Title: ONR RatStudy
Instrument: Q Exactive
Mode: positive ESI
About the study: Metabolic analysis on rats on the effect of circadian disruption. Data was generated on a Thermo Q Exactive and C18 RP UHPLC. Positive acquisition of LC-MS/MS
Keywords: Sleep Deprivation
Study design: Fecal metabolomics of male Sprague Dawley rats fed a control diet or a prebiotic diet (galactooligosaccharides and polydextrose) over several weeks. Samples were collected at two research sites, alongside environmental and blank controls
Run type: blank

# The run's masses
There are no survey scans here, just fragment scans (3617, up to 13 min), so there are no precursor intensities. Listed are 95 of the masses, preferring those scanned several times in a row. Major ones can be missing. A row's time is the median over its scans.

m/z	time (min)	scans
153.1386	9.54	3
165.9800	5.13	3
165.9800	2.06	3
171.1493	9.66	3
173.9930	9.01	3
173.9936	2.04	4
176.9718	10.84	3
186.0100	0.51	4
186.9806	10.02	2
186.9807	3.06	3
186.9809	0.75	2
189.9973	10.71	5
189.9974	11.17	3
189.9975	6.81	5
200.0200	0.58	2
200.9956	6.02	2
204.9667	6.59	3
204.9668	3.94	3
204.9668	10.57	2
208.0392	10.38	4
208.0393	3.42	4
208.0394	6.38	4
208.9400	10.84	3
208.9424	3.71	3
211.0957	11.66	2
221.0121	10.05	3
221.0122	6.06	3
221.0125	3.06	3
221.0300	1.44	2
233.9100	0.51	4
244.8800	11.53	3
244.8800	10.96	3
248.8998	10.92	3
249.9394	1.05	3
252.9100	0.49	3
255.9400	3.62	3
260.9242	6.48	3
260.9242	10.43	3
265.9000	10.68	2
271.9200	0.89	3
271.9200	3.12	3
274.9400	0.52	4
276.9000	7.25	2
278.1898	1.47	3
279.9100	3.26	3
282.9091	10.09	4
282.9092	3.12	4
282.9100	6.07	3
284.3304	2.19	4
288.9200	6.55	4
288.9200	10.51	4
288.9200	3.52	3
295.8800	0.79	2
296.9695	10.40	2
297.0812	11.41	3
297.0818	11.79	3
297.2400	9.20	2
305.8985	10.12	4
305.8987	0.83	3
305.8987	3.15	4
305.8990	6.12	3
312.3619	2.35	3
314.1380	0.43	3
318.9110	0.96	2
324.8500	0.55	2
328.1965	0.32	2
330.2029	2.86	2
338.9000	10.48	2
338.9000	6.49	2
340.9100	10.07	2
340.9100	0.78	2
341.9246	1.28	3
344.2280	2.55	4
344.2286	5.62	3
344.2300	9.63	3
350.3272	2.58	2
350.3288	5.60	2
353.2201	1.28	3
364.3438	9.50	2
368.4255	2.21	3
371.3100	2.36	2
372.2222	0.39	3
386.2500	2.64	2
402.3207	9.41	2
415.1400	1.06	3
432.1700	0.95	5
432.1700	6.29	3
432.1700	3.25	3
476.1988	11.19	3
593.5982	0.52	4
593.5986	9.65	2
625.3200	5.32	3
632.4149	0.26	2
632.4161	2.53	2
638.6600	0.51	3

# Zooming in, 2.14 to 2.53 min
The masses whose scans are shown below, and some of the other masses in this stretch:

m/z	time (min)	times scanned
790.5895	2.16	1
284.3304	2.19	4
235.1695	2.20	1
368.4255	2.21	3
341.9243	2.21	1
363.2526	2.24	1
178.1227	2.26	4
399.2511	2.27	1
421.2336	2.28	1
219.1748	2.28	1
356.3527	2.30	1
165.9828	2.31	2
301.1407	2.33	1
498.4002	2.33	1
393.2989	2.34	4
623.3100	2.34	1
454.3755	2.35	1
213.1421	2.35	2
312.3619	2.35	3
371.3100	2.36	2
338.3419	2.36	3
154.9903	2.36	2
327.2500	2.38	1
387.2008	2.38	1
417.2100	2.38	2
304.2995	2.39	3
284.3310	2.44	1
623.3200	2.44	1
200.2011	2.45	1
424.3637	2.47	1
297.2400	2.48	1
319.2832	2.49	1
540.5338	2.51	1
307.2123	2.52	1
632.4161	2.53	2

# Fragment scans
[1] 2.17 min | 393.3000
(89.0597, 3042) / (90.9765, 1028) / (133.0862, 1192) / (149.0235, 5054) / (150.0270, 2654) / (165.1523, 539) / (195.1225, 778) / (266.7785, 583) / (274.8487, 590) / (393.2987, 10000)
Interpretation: Ion formula C22H42NaO4+; adduct and structure open.

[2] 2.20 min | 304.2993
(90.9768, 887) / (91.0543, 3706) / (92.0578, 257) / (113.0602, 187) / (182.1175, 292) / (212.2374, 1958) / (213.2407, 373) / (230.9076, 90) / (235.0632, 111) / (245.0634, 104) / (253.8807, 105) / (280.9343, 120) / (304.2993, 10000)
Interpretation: Benzododecinium, CCCCCCCCCCCC[N+](C)(C)Cc1ccccc1 or a close isomer (C21H38N, [M]+). This scan alone may not settle the call. Confidence 0.92.
Peak formulas, by exact mass:
m/z 304.2993 C21H38N+ (precursor)
m/z 212.2374 C14H30N+ loss of C7H8
m/z 91.0543 C7H7+

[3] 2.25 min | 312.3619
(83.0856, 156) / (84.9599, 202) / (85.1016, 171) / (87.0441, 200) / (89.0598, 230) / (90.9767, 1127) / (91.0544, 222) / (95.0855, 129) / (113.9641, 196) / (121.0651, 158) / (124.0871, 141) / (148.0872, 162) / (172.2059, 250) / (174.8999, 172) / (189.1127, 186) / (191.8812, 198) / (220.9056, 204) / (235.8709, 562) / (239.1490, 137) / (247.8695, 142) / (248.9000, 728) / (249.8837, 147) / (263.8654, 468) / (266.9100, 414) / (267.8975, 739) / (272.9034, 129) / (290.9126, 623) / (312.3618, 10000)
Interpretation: Unassigned.

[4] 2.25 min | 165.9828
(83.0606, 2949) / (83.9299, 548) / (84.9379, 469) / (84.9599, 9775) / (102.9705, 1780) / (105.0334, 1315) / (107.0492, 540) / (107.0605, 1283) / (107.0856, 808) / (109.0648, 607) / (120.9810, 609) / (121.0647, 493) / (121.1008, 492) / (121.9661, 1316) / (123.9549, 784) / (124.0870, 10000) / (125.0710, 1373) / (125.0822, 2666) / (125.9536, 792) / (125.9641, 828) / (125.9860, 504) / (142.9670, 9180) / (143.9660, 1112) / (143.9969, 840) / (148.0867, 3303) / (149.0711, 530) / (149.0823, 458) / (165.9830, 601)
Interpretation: Not annotated.

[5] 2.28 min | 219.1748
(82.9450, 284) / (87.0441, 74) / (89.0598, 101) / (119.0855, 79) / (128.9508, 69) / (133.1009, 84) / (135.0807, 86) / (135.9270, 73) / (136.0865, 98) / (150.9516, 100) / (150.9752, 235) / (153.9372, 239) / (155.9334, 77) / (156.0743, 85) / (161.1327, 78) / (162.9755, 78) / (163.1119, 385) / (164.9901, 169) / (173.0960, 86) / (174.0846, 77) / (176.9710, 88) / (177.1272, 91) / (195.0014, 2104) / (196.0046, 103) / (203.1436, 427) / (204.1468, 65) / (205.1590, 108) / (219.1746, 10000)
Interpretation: Ion formula probably C15H23O+.

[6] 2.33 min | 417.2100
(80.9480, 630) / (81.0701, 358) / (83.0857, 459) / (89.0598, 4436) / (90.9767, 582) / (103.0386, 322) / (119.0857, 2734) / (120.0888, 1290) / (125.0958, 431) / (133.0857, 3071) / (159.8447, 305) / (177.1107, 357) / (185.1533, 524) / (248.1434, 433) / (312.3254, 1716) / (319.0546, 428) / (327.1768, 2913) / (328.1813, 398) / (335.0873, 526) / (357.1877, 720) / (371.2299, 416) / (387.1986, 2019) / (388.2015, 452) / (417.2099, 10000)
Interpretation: Precursor loses CH2O to 387.1986, C2H4O2 to 357.1877.

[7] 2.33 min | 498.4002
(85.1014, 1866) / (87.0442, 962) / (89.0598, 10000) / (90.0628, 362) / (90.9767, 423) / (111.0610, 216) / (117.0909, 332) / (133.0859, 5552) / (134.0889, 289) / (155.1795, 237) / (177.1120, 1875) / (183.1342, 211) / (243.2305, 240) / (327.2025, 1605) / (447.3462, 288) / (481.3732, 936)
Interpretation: Ion C25H56NO8+, likely [M+NH4]+ of C25H52O8; structure open. Confidence 0.98. Likely class: Organooxygen compounds.
Candidates for C25H52O8 [M+NH4]+, with the chance of each:
CCCCCCCCCCCOCCOCCOCCOCCOCCOCCOCCO: 0.50
none of these: 0.50
Peak formulas, by exact mass:
m/z 481.3732 C25H53O8+ loss of NH3
m/z 327.2025 C14H31O8+
m/z 177.1120 C8H17O4+
m/z 133.0859 C6H13O3+
m/z 89.0598 C4H9O2+
m/z 87.0442 C4H7O2+
m/z 85.1014 C6H13+

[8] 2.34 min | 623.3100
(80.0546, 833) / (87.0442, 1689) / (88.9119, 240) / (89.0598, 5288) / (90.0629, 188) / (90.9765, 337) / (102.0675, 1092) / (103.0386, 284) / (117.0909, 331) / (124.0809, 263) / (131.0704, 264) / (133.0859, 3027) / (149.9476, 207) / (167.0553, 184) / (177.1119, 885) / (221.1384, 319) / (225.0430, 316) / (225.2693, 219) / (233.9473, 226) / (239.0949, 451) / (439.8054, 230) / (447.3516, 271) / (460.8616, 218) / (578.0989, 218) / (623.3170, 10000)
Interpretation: Candidate ion formulas, none certain: C29H51O12S+, score 0.15.

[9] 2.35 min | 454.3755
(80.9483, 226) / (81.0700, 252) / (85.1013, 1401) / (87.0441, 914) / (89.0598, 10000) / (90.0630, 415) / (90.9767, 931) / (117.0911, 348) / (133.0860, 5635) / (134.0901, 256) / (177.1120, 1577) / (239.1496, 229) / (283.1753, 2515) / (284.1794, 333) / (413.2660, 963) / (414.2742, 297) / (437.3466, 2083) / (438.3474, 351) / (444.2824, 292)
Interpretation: Ion C23H52NO7+, likely [M+NH4]+ of C23H48O7; structure open. Confidence 0.94. Likely class: Organooxygen compounds.
Candidates for C23H48O7 [M+NH4]+, with the chance of each:
CCCCCCCCCCCOCCOCCOCCOCCOCCOCCO: 0.13
CCCCCCCCCC(C)OCCOCCOCCOCCOCCOCCO (in silico): 0.11
CCCCCCC(CCCC)OCCOCCOCCOCCOCCOCCO: 0.03
CCCCCCCCC(CC)OCCOCCOCCOCCOCCOCCO (in silico): 0.03
none of these: 0.70
Peak formulas, by exact mass:
m/z 437.3466 C23H49O7+ loss of NH3
m/z 283.1753 C12H27O7+
m/z 177.1120 C8H17O4+
m/z 133.0860 C6H13O3+
m/z 89.0598 C4H9O2+
m/z 87.0441 C4H7O2+
m/z 85.1013 C6H13+

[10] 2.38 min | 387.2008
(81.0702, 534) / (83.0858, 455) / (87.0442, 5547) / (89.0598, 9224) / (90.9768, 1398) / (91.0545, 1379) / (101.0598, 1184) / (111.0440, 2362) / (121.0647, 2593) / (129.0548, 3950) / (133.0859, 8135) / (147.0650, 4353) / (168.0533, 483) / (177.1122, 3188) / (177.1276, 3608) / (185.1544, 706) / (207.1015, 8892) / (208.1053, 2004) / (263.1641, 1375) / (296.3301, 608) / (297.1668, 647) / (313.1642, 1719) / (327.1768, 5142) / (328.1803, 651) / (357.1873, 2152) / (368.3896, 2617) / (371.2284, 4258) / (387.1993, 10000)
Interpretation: Ion formula probably C19H31O8+. This spectrum alone may not be enough to confirm it. Confidence 0.57.
Peak formulas, by exact mass:
m/z 387.1993 C19H31O8+ (precursor)
m/z 313.1642 C16H25O6+ loss of C3H6O2
m/z 263.1641 C16H23O3+
m/z 207.1015 C12H15O3+
m/z 185.1544 C11H21O2+
m/z 177.1276 C12H17O+
m/z 177.1122 C8H17O4+
m/z 147.0650 C6H11O4+
m/z 133.0859 C6H13O3+
m/z 129.0548 C6H9O3+
m/z 121.0647 C8H9O+
m/z 111.0440 C6H7O2+
m/z 101.0598 C5H9O2+
m/z 91.0545 C7H7+
m/z 89.0598 C4H9O2+
m/z 87.0442 C4H7O2+
m/z 83.0858 C6H11+
m/z 81.0702 C6H9+

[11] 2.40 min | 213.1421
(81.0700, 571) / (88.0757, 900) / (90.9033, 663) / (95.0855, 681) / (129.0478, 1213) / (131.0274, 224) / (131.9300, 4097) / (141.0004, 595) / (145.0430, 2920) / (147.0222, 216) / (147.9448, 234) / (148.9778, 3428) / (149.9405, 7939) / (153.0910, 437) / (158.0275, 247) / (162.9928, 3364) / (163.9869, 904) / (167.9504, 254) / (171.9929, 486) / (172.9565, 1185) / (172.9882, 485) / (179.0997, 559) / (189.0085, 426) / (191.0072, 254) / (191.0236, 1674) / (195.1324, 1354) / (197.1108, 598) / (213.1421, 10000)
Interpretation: Precursor loses H2O to 195.1324.

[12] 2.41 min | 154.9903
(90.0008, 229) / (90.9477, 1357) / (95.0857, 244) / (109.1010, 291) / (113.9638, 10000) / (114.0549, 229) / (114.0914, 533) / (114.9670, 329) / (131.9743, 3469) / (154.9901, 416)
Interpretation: Likely iron adduct ion: FeC4H7N2O+. Confidence 0.92.

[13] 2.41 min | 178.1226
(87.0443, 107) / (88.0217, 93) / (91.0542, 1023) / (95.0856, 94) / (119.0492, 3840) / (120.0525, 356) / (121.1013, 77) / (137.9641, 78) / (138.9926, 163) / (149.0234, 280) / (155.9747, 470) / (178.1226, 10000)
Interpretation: Ion formula C11H16NO+; adduct and structure open. This scan alone may not settle the call. Confidence 0.98.
Peak formulas, by exact mass:
m/z 178.1226 C11H16NO+ (precursor)
m/z 119.0492 C8H7O+ loss of C3H9N
m/z 91.0542 C7H7+ loss of C4H9NO

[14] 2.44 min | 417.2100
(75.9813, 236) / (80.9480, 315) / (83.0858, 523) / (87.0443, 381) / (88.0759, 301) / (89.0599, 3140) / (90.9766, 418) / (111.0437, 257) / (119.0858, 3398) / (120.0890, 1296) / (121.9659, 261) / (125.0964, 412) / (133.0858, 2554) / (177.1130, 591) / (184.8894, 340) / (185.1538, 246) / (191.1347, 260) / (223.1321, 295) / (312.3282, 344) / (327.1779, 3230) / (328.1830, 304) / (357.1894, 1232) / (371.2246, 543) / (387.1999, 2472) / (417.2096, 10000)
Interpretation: Precursor loses CH2O to 387.1999, C2H4O2 to 357.1894.

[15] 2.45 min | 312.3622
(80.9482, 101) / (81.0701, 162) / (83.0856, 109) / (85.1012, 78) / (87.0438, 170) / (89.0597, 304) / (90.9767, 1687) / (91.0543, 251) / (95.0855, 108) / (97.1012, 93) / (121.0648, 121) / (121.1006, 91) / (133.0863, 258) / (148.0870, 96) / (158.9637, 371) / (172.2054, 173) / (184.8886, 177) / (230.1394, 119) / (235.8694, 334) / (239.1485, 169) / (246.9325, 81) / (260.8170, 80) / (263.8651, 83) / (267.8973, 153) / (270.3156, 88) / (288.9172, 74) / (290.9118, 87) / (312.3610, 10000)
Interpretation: Ion formula probably C21H46N+. This scan alone may not settle the call.

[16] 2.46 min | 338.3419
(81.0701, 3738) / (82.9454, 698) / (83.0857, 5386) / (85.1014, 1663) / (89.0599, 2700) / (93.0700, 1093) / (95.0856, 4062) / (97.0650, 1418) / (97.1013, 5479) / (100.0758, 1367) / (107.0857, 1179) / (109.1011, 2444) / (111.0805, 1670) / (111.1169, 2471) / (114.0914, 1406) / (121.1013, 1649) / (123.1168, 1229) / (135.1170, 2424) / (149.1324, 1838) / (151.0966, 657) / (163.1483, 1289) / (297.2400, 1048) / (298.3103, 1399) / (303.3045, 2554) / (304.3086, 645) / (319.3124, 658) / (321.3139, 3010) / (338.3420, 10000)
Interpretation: Ion C22H44NO+, likely [M+H]+ of C22H43NO; structure open. Confidence 0.94.
Peak formulas, by exact mass:
m/z 338.3420 C22H44NO+ (precursor)
m/z 321.3139 C22H41O+ loss of NH3
m/z 303.3045 C22H39+ loss of H2O + NH3
m/z 298.3103 C19H40NO+ loss of C3H4
m/z 163.1483 C12H19+
m/z 149.1324 C11H17+
m/z 135.1170 C10H15+
m/z 123.1168 C9H15+
m/z 121.1013 C9H13+
m/z 114.0914 C6H12NO+
m/z 111.1169 C8H15+
m/z 111.0805 C7H11O+
m/z 109.1011 C8H13+
m/z 107.0857 C8H11+
m/z 100.0758 C5H10NO+
m/z 97.1013 C7H13+
m/z 97.0650 C6H9O+
m/z 95.0856 C7H11+
m/z 93.0700 C7H9+
m/z 85.1014 C6H13+
m/z 83.0857 C6H11+
m/z 81.0701 C6H9+

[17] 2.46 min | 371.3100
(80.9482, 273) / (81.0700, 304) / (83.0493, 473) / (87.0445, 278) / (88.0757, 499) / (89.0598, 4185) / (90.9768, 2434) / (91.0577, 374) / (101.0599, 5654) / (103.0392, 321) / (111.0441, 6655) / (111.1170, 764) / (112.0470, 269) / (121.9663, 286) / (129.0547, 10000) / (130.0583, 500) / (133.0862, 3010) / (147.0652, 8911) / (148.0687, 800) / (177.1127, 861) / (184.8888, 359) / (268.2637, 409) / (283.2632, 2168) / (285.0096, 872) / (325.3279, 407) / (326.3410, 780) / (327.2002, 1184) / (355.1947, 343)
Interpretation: Unknown.

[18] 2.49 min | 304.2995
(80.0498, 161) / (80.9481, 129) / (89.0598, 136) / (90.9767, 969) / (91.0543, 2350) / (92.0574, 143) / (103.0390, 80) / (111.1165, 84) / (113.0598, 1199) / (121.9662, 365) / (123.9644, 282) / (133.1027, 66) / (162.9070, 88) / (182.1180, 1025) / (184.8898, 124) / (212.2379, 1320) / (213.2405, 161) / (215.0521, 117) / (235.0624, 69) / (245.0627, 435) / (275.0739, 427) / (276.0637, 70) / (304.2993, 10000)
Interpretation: [M]+ of C21H38N; a weak lead is Benzododecinium, CCCCCCCCCCCC[N+](C)(C)Cc1ccccc1 or something close to it.

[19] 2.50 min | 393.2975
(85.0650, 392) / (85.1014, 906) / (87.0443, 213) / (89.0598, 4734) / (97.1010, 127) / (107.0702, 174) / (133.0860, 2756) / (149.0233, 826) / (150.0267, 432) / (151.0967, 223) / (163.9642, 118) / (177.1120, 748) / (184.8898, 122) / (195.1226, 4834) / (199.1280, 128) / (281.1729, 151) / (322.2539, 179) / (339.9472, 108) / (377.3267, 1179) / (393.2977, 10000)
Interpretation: Ion formula probably C22H42NaO4+. This spectrum alone may not be enough to confirm it. Confidence 0.72.
Candidates for C22H42O4 [M+Na]+, with the chance of each:
Dioctyl adipate, CCCCCCCCOC(=O)CCCCC(=O)OCCCCCCCC: 0.22
Di(2-ethylhexyl) adipate, CCCCC(CC)COC(=O)CCCCC(=O)OCC(CC)CCCC: 0.06
none of these: 0.72
Peak formulas, by exact mass:
m/z 393.2977 C22H42NaO4+ (precursor)
m/z 151.0967 C6H15O4+
m/z 87.0443 C4H7O2+
m/z 85.1014 C6H13+
m/z 85.0650 C5H9O+

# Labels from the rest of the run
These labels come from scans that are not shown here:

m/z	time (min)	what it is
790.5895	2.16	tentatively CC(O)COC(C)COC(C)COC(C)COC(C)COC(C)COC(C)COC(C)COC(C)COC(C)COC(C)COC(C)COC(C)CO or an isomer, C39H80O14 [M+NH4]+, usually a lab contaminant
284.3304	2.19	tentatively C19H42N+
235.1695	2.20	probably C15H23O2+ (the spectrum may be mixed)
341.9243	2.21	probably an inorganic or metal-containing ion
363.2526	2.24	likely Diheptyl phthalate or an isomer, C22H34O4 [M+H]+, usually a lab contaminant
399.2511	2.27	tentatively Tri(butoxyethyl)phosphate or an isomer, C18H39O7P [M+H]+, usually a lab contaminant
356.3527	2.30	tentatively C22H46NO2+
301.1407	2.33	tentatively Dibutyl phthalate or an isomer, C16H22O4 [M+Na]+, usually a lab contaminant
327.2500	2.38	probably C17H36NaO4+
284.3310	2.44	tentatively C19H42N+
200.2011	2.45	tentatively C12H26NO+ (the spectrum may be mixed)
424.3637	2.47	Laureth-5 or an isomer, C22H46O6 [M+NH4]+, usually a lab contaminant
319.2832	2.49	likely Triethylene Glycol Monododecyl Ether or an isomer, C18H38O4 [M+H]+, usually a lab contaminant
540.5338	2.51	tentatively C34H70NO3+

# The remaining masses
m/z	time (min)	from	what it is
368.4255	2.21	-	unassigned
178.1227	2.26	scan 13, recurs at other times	probably C11H16NO+ (perhaps background, or a peak's tail)
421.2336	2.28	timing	probably [M+Na]+ of the molecule that gives 399.2511 (tentatively Tri(butoxyethyl)phosphate or an isomer), usually a lab contaminant
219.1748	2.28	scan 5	tentatively C15H23O+
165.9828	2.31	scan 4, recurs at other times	unassigned (perhaps background, or a peak's tail)
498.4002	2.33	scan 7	probably C25H52O8 [M+NH4]+
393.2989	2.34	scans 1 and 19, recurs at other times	probably C22H42NaO4+ (perhaps background, or a peak's tail)
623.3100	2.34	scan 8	unassigned
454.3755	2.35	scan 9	probably C23H48O7 [M+NH4]+
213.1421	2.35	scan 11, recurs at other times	unassigned (perhaps background, or a peak's tail)
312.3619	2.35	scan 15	tentatively C21H46N+
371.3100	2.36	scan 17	unassigned
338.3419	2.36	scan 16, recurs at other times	probably C22H43NO [M+H]+ (perhaps background, or a peak's tail)
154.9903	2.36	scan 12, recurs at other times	probably an iron adduct ion (perhaps background, or a peak's tail)
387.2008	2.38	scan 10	tentatively C19H31O8+
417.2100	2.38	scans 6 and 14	unassigned
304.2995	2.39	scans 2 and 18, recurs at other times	likely Benzododecinium or an isomer, C21H38N [M]+, usually a lab contaminant (perhaps background, or a peak's tail)
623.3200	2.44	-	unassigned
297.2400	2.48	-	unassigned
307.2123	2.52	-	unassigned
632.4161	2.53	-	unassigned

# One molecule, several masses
- At 2.27 min, 2 masses probably come from one molecule, tentatively Tri(butoxyethyl)phosphate or an isomer (C18H39O7P), usually a lab contaminant: 399.2511 [M+H]+ and 421.2336 [M+Na]+.